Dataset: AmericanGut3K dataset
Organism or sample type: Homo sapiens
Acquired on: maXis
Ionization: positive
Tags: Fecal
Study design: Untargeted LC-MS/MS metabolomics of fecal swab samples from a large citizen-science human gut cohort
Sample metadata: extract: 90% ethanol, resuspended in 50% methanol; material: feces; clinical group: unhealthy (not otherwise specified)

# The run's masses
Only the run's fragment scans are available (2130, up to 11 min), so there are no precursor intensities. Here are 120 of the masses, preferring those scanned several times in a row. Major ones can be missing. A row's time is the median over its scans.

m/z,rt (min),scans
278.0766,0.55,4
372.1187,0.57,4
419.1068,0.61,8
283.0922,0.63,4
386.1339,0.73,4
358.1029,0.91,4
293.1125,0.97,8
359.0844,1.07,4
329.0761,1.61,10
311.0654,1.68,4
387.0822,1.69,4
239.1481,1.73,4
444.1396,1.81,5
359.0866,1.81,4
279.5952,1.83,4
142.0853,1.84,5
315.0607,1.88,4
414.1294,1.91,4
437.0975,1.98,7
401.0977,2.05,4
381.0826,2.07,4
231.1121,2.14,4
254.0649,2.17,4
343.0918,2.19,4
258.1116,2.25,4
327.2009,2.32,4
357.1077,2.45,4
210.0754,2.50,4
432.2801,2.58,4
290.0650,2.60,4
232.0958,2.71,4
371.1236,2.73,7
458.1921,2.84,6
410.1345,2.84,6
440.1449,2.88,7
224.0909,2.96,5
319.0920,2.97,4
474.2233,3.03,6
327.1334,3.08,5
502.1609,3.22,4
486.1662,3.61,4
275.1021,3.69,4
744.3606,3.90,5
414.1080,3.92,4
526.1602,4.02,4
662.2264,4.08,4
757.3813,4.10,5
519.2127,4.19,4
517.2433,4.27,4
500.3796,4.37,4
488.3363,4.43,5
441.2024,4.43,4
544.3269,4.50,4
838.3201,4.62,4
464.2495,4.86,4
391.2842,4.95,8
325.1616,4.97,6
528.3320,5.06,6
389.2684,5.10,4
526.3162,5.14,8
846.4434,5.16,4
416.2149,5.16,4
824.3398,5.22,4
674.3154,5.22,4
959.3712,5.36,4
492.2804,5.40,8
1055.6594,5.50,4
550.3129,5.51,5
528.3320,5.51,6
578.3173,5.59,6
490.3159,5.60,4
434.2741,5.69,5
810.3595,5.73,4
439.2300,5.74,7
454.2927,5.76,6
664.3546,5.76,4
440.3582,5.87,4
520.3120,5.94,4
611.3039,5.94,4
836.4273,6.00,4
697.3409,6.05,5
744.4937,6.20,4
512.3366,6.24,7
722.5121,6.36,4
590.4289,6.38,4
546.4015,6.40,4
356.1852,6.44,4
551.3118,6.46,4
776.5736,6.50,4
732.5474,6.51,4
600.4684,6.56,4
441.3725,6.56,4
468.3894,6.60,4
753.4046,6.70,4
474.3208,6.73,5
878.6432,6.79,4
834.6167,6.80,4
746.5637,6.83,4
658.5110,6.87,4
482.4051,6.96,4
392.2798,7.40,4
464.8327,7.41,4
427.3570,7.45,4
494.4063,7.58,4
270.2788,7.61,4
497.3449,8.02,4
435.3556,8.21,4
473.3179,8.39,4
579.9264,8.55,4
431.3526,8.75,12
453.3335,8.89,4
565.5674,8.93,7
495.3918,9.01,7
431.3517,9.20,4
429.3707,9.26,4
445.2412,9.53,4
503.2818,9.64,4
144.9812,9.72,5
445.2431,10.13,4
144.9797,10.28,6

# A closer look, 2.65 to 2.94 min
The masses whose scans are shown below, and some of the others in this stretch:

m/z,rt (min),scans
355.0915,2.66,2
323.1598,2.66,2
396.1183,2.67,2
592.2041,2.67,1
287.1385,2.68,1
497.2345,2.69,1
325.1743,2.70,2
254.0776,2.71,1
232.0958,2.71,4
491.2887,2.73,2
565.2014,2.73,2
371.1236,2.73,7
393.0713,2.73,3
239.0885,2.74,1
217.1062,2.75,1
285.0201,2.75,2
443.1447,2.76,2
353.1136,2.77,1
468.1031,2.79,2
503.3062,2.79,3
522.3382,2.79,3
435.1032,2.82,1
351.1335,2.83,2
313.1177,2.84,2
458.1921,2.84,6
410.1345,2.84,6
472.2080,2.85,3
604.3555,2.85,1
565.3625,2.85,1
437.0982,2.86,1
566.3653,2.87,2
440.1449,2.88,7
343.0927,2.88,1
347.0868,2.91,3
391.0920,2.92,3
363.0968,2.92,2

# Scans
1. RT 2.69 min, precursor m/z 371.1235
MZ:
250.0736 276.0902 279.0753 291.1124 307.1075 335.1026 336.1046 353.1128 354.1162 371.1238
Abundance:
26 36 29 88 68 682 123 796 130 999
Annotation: The ion is C19H19N2O6+. Confidence 0.95.
Peak formulas, by exact mass:
- 291.1124: C18H15N2O2+ loss of CH4O4
- 307.1075: C18H15N2O3+ loss of CH2O2 + H2O
- 335.1026: C19H15N2O4+ loss of 2 H2O
- 353.1128: C19H17N2O5+ loss of H2O
- 371.1238: C19H19N2O6+ precursor

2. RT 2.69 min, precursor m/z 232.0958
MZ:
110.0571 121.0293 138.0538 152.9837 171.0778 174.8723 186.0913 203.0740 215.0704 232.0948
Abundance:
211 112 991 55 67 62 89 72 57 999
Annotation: Likely formula C13H13NO3 ([M+H]+, ion C13H14NO3+). This scan alone may not settle the call. Confidence 0.73.
Possible structures for C13H13NO3 [M+H]+ (probability):
- O=C1NCCC=C1CC(=O)c1ccc(O)cc1 (0.06)
- O=C1OC(c2ccc(O)cc2)C2=C1NCCC2 (0.05)
- 1-hydroxy-6-[(2-hydroxyphenyl)methyl]-4-methylpyridin-2-one, Cc1cc(Cc2ccccc2O)n(O)c(=O)c1 (0.03)
- other (0.86)
Peak formulas, by exact mass:
- 138.0538: C7H8NO2+ loss of C6H6O
- 186.0913: C12H12NO+ loss of CH2O2
- 215.0704: C13H11O3+ loss of NH3
- 232.0948: C13H14NO3+ precursor

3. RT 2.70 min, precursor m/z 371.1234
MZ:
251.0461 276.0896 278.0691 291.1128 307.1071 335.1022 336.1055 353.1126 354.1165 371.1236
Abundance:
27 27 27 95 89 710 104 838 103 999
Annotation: The ion is C19H19N2O6+. Confidence 0.95.
Peak formulas, by exact mass:
- 291.1128: C18H15N2O2+ loss of CH4O4
- 307.1071: C18H15N2O3+ loss of CH2O2 + H2O
- 335.1022: C19H15N2O4+ loss of 2 H2O
- 353.1126: C19H17N2O5+ loss of H2O
- 371.1236: C19H19N2O6+ precursor

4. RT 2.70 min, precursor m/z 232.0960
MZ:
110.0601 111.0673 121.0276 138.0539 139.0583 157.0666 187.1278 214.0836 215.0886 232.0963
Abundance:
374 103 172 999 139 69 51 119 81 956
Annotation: Likely formula C13H13NO3 ([M+H]+, ion C13H14NO3+). Confidence 0.78.
Possible structures for C13H13NO3 [M+H]+ (probability):
- O=C1NCCC=C1CC(=O)c1ccc(O)cc1 (0.08)
- O=C1OC(c2ccc(O)cc2)C2=C1NCCC2 (0.06)
- 1-hydroxy-6-[(2-hydroxyphenyl)methyl]-4-methylpyridin-2-one, Cc1cc(Cc2ccccc2O)n(O)c(=O)c1 (0.04)
- other (0.82)
Peak formulas, by exact mass:
- 110.0601: C6H8NO+
- 121.0276: C7H5O2+
- 138.0539: C7H8NO2+ loss of C6H6O
- 232.0963: C13H14NO3+ precursor

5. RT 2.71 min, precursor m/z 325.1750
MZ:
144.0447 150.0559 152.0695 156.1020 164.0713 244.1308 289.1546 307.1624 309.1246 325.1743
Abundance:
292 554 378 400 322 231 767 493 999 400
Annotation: Best ion formula, uncertain: C16H25N2O5+. This scan alone may not settle the call.

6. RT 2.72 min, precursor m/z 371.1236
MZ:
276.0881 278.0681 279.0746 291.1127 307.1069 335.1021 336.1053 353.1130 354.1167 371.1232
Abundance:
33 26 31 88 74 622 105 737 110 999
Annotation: The ion is C19H19N2O6+. Confidence 0.95.
Peak formulas, by exact mass:
- 279.0746: C16H11N2O3+ loss of C3H8O3
- 291.1127: C18H15N2O2+ loss of CH4O4
- 307.1069: C18H15N2O3+ loss of CH2O2 + H2O
- 335.1021: C19H15N2O4+ loss of 2 H2O
- 353.1130: C19H17N2O5+ loss of H2O
- 371.1232: C19H19N2O6+ precursor

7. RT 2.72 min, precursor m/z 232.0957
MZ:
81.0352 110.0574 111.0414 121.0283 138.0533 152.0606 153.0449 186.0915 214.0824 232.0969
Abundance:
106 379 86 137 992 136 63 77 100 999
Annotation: Best ion formula, uncertain: C13H14NO3+. This scan alone may not settle the call. Some main peaks are unassigned, so the spectrum may be mixed.

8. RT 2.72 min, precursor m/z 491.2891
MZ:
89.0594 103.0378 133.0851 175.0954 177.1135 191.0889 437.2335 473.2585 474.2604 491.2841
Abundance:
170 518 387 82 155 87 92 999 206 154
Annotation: Best ion formula, uncertain: C28H44O5P+. The call may need more than this one scan.

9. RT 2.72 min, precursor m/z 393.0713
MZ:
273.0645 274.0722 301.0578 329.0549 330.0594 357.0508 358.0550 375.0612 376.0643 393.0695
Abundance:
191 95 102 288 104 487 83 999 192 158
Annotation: Likely formula C20H12N2O7 ([M+H]+, ion C20H13N2O7+). Confidence 0.95.
Peak formulas, by exact mass:
- 273.0645: C17H9N2O2+
- 375.0612: C20H11N2O6+ loss of H2O
- 393.0695: C20H13N2O7+ precursor

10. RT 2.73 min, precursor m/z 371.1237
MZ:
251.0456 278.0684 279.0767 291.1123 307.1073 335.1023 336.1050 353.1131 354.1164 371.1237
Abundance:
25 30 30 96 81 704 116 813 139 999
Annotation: The ion is C19H19N2O6+. Confidence 0.95.
Peak formulas, by exact mass:
- 291.1123: C18H15N2O2+ loss of CH4O4
- 307.1073: C18H15N2O3+ loss of CH2O2 + H2O
- 335.1023: C19H15N2O4+ loss of 2 H2O
- 353.1131: C19H17N2O5+ loss of H2O
- 371.1237: C19H19N2O6+ precursor

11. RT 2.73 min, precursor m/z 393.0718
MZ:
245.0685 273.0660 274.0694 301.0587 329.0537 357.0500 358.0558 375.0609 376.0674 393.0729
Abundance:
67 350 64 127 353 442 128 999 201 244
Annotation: Likely formula C20H12N2O7 ([M+H]+, ion C20H13N2O7+). Confidence 0.95.
Peak formulas, by exact mass:
- 273.0660: C17H9N2O2+
- 375.0609: C20H11N2O6+ loss of H2O
- 376.0674: C20H12N2O6+•
- 393.0729: C20H13N2O7+ precursor

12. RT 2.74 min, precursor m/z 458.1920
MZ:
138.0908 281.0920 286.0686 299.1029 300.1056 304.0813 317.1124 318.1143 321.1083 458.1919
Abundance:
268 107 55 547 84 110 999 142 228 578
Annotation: Best ion formula, uncertain: C23H28N3O7+. Confidence 0.82.
Peak formulas, by exact mass:
- 138.0908: C8H12NO+
- 281.0920: C16H13N2O3+
- 286.0686: C15H12NO5+
- 299.1029: C16H15N2O4+
- 304.0813: C15H14NO6+
- 317.1124: C16H17N2O5+
- 321.1083: C15H17N2O6+
- 458.1919: C23H28N3O7+ precursor

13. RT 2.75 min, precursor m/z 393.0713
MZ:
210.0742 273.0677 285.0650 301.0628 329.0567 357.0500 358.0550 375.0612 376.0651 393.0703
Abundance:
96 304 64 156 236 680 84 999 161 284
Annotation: Likely formula C20H12N2O7 ([M+H]+, ion C20H13N2O7+). Confidence 0.94.
Peak formulas, by exact mass:
- 375.0612: C20H11N2O6+ loss of H2O
- 393.0703: C20H13N2O7+ precursor

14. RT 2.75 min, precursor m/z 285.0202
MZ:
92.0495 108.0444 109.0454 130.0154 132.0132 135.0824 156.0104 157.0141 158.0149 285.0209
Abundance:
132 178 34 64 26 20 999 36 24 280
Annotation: [M+H]+ of C10H9ClN4O2S, probably Sulfachloropyridazine, Nc1ccc(S(=O)(=O)Nc2ccc(Cl)nn2)cc1. Confidence 0.88. Class: Benzene and substituted derivatives.
Possible structures for C10H9ClN4O2S [M+H]+ (probability):
- Sulfachloropyridazine, Nc1ccc(S(=O)(=O)Nc2ccc(Cl)nn2)cc1 (0.88)
- Sulfaclozine, Nc1ccc(S(=O)(=O)Nc2cncc(Cl)n2)cc1 (0.04)
- other (0.08)
Peak formulas, by exact mass:
- 92.0495: C6H6N+ from *c1ccc(N)cc1
- 108.0444: C6H6NO+
- 130.0154: C4H5ClN3+ from *Nc1ccc(Cl)nn1
- 156.0104: C6H6NO2S+ from *S(=O)(=O)c1ccc(N)cc1
- 285.0209: C10H10ClN4O2S+ precursor

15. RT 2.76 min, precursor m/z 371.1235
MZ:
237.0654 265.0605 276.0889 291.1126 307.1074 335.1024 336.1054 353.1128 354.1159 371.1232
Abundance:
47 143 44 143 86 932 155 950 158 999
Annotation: The ion is C19H19N2O6+. Confidence 0.95.
Peak formulas, by exact mass:
- 237.0654: C14H9N2O2+
- 265.0605: C15H9N2O3+
- 291.1126: C18H15N2O2+ loss of CH4O4
- 307.1074: C18H15N2O3+ loss of CH2O2 + H2O
- 335.1024: C19H15N2O4+ loss of 2 H2O
- 353.1128: C19H17N2O5+ loss of H2O
- 371.1232: C19H19N2O6+ precursor

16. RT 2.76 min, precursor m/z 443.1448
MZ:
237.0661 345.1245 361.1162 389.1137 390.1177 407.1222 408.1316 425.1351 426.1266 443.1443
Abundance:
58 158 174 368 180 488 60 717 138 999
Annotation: Best ion formula, uncertain: C22H23N2O8+. Confidence 0.59.
Peak formulas, by exact mass:
- 237.0661: C14H9N2O2+
- 345.1245: C21H17N2O3+
- 361.1162: C21H17N2O4+
- 389.1137: C22H17N2O5+ loss of 3 H2O
- 407.1222: C22H19N2O6+ loss of 2 H2O
- 425.1351: C22H21N2O7+ loss of H2O
- 443.1443: C22H23N2O8+ precursor

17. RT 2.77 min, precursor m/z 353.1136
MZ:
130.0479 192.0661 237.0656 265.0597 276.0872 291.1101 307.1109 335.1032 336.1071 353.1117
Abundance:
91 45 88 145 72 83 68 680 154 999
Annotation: Likely formula C19H16N2O5 ([M+H]+, ion C19H17N2O5+). Confidence 0.83.
Peak formulas, by exact mass:
- 192.0661: C10H10NO3+
- 237.0656: C14H9N2O2+
- 265.0597: C15H9N2O3+ loss of C4H8O2
- 276.0872: C14H14NO5+ loss of C5H3N
- 335.1032: C19H15N2O4+ loss of H2O
- 353.1117: C19H17N2O5+ precursor

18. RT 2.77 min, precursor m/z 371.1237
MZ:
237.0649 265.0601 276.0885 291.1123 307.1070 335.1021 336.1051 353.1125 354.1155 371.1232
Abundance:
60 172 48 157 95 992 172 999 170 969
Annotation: The ion is C19H19N2O6+. Confidence 0.95.
Peak formulas, by exact mass:
- 237.0649: C14H9N2O2+
- 265.0601: C15H9N2O3+
- 291.1123: C18H15N2O2+ loss of CH4O4
- 307.1070: C18H15N2O3+ loss of CH2O2 + H2O
- 335.1021: C19H15N2O4+ loss of 2 H2O
- 353.1125: C19H17N2O5+ loss of H2O
- 371.1232: C19H19N2O6+ precursor

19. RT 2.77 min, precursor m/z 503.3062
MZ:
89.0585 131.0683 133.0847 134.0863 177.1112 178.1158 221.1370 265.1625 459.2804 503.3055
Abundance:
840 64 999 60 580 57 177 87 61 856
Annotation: Neutral formula C22H46O12 ([M+H]+); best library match undecaethylene glycol, SMILES OCCOCCOCCOCCOCCOCCOCCOCCOCCOCCOCCO. (Organic oxygen compounds / Organooxygen compounds).
Peak formulas, by exact mass:
- 133.0847: C6H13O3+ from *CCOCCOCCO
- 177.1112: C8H17O4+ from *CCOCCOCCOCCO
- 221.1370: C10H21O5+ from *CCOCCOCCOCCOCCO
- 265.1625: C12H25O6+ from *CCOCCOCCOCCOCCOCCO
- 459.2804: C20H43O11+ loss of C2H4O
- 503.3055: C22H47O12+ precursor

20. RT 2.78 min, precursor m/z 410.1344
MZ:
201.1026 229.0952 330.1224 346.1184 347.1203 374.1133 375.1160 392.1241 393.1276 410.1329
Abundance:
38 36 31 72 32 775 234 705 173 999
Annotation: Best ion formula, uncertain: C21H20N3O6+. Confidence 0.60.
Peak formulas, by exact mass:
- 201.1026: C12H13N2O+
- 330.1224: C20H16N3O2+ loss of CH4O4
- 346.1184: C20H16N3O3+ loss of CH2O2 + H2O
- 374.1133: C21H16N3O4+ loss of 2 H2O
- 392.1241: C21H18N3O5+ loss of H2O
- 410.1329: C21H20N3O6+ precursor

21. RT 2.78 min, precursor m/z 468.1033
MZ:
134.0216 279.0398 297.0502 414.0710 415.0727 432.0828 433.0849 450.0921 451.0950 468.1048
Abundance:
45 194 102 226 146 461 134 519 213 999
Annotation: Formula only (level 4): ion C21H13F3N7O3+; adduct uncertain.
Peak formulas, by exact mass:
- 432.0828: C21H9F3N7O+ loss of 2 H2O
- 450.0921: C21H11F3N7O2+ loss of H2O
- 468.1048: C21H13F3N7O3+ precursor

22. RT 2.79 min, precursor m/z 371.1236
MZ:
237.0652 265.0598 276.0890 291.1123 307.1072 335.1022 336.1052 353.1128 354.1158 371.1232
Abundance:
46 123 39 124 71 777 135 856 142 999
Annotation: The ion is C19H19N2O6+. Confidence 0.95.
Peak formulas, by exact mass:
- 237.0652: C14H9N2O2+
- 265.0598: C15H9N2O3+
- 291.1123: C18H15N2O2+ loss of CH4O4
- 307.1072: C18H15N2O3+ loss of CH2O2 + H2O
- 335.1022: C19H15N2O4+ loss of 2 H2O
- 353.1128: C19H17N2O5+ loss of H2O
- 371.1232: C19H19N2O6+ precursor

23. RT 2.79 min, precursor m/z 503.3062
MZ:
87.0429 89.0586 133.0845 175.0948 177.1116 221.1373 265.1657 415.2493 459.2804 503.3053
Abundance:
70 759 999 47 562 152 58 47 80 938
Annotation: [M+H]+ of undecaethylene glycol (C22H46O12); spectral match. OCCOCCOCCOCCOCCOCCOCCOCCOCCOCCOCCO. Belongs to Organic oxygen compounds > Organooxygen compounds.
Peak formulas, by exact mass:
- 87.0429: C4H7O2+
- 89.0586: C4H9O2+ from *CCOCCO
- 177.1116: C8H17O4+ from *CCOCCOCCOCCO
- 221.1373: C10H21O5+ from *CCOCCOCCOCCOCCO
- 265.1657: C12H25O6+ from *CCOCCOCCOCCOCCOCCO
- 459.2804: C20H43O11+ loss of C2H4O
- 503.3053: C22H47O12+ precursor

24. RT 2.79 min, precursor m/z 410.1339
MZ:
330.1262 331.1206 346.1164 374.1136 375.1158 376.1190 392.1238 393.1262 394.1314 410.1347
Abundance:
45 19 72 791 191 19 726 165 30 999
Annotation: Best ion formula, uncertain: C21H20N3O6+. Confidence 0.60.
Peak formulas, by exact mass:
- 346.1164: C20H16N3O3+ loss of CH2O2 + H2O
- 374.1136: C21H16N3O4+ loss of 2 H2O
- 392.1238: C21H18N3O5+ loss of H2O
- 410.1347: C21H20N3O6+ precursor

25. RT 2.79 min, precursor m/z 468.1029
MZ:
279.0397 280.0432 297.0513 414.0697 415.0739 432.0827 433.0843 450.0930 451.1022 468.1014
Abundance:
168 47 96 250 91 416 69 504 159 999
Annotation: Neutral losses: H2O to 450.0930, 2 H2O to 432.0827, 3 H2O to 414.0697. Candidate ion formulas, none certain: C22H18N3O9+, score 0.48.

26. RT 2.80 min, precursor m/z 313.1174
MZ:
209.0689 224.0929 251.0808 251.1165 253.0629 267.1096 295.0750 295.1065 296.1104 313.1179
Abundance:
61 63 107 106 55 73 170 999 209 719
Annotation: Best ion formula, uncertain: C17H17N2O4+. Confidence 0.56.
Peak formulas, by exact mass:
- 251.0808: C15H11N2O2+ loss of C2H6O2
- 251.1165: C16H15N2O+ loss of CH2O3
- 295.1065: C17H15N2O3+ loss of H2O
- 313.1179: C17H17N2O4+ precursor

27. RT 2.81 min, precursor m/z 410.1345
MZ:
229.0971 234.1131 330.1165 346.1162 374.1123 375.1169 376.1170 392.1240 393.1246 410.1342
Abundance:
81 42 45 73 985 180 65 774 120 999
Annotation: Best ion formula, uncertain: C21H20N3O6+. Confidence 0.60.
Peak formulas, by exact mass:
- 229.0971: C13H13N2O2+
- 234.1131: C13H16NO3+
- 346.1162: C20H16N3O3+ loss of CH2O2 + H2O
- 374.1123: C21H16N3O4+ loss of 2 H2O
- 392.1240: C21H18N3O5+ loss of H2O
- 410.1342: C21H20N3O6+ precursor

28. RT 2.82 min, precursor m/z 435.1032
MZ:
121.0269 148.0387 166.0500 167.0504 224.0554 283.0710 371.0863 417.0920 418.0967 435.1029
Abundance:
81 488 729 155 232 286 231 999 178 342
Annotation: Best ion formula, uncertain: C19H19N2O10+. Confidence 0.78.
Peak formulas, by exact mass:
- 148.0387: C8H6NO2+
- 166.0500: C8H8NO3+
- 224.0554: C10H10NO5+
- 283.0710: C15H11N2O4+
- 371.0863: C18H15N2O7+ loss of CH2O2 + H2O
- 417.0920: C19H17N2O9+ loss of H2O
- 435.1029: C19H19N2O10+ precursor

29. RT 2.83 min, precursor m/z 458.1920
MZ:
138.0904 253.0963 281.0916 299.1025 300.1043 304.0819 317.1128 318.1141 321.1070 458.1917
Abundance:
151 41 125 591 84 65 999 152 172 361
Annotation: Best ion formula, uncertain: C23H28N3O7+. This scan alone may not settle the call. Confidence 0.81.
Peak formulas, by exact mass:
- 138.0904: C8H12NO+
- 253.0963: C15H13N2O2+
- 281.0916: C16H13N2O3+
- 299.1025: C16H15N2O4+
- 304.0819: C15H14NO6+
- 317.1128: C16H17N2O5+
- 321.1070: C15H17N2O6+
- 458.1917: C23H28N3O7+ precursor

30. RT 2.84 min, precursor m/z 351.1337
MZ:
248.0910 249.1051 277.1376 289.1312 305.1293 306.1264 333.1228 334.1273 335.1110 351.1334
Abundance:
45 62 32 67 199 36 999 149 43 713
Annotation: The ion is C20H19N2O4+. Confidence 0.97.
Peak formulas, by exact mass:
- 248.0910: C13H14NO4+
- 289.1312: C19H17N2O+ loss of CH2O3
- 305.1293: C19H17N2O2+ loss of CH2O2
- 333.1228: C20H17N2O3+ loss of H2O
- 351.1334: C20H19N2O4+ precursor

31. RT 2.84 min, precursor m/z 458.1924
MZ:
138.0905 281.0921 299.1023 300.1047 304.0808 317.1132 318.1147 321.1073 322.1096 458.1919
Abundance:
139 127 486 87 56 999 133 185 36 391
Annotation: Best ion formula, uncertain: C23H28N3O7+. Confidence 0.82.
Peak formulas, by exact mass:
- 138.0905: C8H12NO+
- 281.0921: C16H13N2O3+
- 299.1023: C16H15N2O4+
- 304.0808: C15H14NO6+
- 317.1132: C16H17N2O5+
- 321.1073: C15H17N2O6+
- 458.1919: C23H28N3O7+ precursor

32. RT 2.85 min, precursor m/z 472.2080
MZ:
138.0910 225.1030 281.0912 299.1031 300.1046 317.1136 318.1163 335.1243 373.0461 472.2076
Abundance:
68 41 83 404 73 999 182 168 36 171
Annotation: Best ion formula, uncertain: C24H30N3O7+. Confidence 0.51.
Peak formulas, by exact mass:
- 138.0910: C8H12NO+
- 225.1030: C14H13N2O+
- 281.0912: C16H13N2O3+
- 299.1031: C16H15N2O4+
- 317.1136: C16H17N2O5+
- 335.1243: C16H19N2O6+
- 472.2076: C24H30N3O7+ precursor

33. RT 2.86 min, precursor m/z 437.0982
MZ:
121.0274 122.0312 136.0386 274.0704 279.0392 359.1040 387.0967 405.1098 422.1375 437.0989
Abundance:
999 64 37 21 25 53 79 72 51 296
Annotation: Candidate ion formulas, none certain: C14H23N4O8P2+, score 0.11.

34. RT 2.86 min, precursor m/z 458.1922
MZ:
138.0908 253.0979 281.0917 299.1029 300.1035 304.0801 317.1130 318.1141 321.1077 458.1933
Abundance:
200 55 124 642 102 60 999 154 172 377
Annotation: Best ion formula, uncertain: C23H28N3O7+. Confidence 0.82.
Peak formulas, by exact mass:
- 138.0908: C8H12NO+
- 253.0979: C15H13N2O2+
- 281.0917: C16H13N2O3+
- 299.1029: C16H15N2O4+
- 304.0801: C15H14NO6+
- 317.1130: C16H17N2O5+
- 321.1077: C15H17N2O6+
- 458.1933: C23H28N3O7+ precursor

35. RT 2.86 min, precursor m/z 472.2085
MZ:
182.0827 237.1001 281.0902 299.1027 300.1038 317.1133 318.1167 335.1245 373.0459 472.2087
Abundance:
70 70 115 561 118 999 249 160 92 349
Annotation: Best ion formula, uncertain: C24H30N3O7+. Confidence 0.51.
Peak formulas, by exact mass:
- 281.0902: C16H13N2O3+
- 299.1027: C16H15N2O4+
- 317.1133: C16H17N2O5+
- 335.1245: C16H19N2O6+
- 472.2087: C24H30N3O7+ precursor

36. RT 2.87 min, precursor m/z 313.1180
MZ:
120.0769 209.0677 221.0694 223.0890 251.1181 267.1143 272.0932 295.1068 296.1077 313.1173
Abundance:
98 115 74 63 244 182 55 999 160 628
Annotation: Likely formula C17H16N2O4 ([M+H]+, ion C17H17N2O4+). Confidence 0.83.
Peak formulas, by exact mass:
- 209.0677: C10H11NO4+•
- 221.0694: C14H9N2O+ loss of C3H8O3
- 251.1181: C16H15N2O+ loss of CH2O3
- 295.1068: C17H15N2O3+ loss of H2O
- 313.1173: C17H17N2O4+ precursor

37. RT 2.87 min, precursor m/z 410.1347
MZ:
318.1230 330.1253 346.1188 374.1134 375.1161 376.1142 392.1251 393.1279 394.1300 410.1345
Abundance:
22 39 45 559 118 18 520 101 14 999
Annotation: Best ion formula, uncertain: C21H20N3O6+. Confidence 0.60.
Peak formulas, by exact mass:
- 346.1188: C20H16N3O3+ loss of CH2O2 + H2O
- 374.1134: C21H16N3O4+ loss of 2 H2O
- 392.1251: C21H18N3O5+ loss of H2O
- 410.1345: C21H20N3O6+ precursor

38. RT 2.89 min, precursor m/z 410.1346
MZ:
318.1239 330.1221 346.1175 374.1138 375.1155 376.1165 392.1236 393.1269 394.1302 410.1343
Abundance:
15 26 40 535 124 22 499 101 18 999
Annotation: Best ion formula, uncertain: C21H20N3O6+. Confidence 0.60.
Peak formulas, by exact mass:
- 330.1221: C20H16N3O2+ loss of CH4O4
- 346.1175: C20H16N3O3+ loss of CH2O2 + H2O
- 374.1138: C21H16N3O4+ loss of 2 H2O
- 392.1236: C21H18N3O5+ loss of H2O
- 410.1343: C21H20N3O6+ precursor

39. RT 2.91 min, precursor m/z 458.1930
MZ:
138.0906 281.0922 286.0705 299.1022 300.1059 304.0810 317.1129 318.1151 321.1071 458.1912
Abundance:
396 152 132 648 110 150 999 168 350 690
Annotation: Best ion formula, uncertain: C23H28N3O7+. Confidence 0.82.
Peak formulas, by exact mass:
- 138.0906: C8H12NO+
- 281.0922: C16H13N2O3+
- 286.0705: C15H12NO5+
- 299.1022: C16H15N2O4+
- 304.0810: C15H14NO6+
- 317.1129: C16H17N2O5+
- 321.1071: C15H17N2O6+
- 458.1912: C23H28N3O7+ precursor

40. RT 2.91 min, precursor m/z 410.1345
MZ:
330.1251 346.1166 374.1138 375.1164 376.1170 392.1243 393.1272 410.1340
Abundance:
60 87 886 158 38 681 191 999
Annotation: Best ion formula, uncertain: C21H20N3O6+. Confidence 0.60.
Peak formulas, by exact mass:
- 330.1251: C20H16N3O2+ loss of CH4O4
- 346.1166: C20H16N3O3+ loss of CH2O2 + H2O
- 374.1138: C21H16N3O4+ loss of 2 H2O
- 392.1243: C21H18N3O5+ loss of H2O
- 410.1340: C21H20N3O6+ precursor

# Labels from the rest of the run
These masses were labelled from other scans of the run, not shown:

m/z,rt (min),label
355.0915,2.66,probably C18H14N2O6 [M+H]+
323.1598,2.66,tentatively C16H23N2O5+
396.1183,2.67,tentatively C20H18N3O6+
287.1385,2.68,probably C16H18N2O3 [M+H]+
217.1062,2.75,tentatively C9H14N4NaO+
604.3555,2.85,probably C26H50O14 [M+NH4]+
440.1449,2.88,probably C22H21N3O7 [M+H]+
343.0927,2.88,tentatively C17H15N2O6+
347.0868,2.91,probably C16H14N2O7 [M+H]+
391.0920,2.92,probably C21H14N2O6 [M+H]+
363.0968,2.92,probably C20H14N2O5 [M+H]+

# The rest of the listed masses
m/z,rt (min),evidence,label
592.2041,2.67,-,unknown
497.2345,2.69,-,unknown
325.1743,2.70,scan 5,tentatively C16H25N2O5+
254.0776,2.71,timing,probably [M+Na]+ of the molecule that gives 232.0958 (C13H13NO3)
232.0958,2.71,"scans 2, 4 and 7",probably C13H13NO3 [M+H]+
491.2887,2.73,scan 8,tentatively C28H44O5P+
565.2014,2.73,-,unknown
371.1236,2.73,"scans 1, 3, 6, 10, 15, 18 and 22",C19H19N2O6+
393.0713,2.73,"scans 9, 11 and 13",probably C20H12N2O7 [M+H]+
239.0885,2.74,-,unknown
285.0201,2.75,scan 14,"likely Sulfachloropyridazine, C10H9ClN4O2S [M+H]+, often an added standard"
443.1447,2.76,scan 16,tentatively C22H23N2O8+
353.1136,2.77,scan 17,probably C19H16N2O5 [M+H]+
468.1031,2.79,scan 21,C21H13F3N7O3+
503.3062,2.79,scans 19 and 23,"putatively undecaethylene glycol, C22H46O12 [M+H]+, usually a lab contaminant"
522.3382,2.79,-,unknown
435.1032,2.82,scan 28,tentatively C19H19N2O10+
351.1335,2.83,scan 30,C20H19N2O4+
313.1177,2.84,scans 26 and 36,probably C17H16N2O4 [M+H]+
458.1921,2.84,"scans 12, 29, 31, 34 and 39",tentatively C23H28N3O7+
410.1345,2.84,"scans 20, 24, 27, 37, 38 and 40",tentatively C21H20N3O6+
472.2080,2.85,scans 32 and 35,tentatively C24H30N3O7+
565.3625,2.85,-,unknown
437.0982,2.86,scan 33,unknown
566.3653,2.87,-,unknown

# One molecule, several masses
- At 2.71 min, 2 masses probably come from one molecule, C13H13NO3: 232.0958 [M+H]+ and 254.0776 [M+Na]+.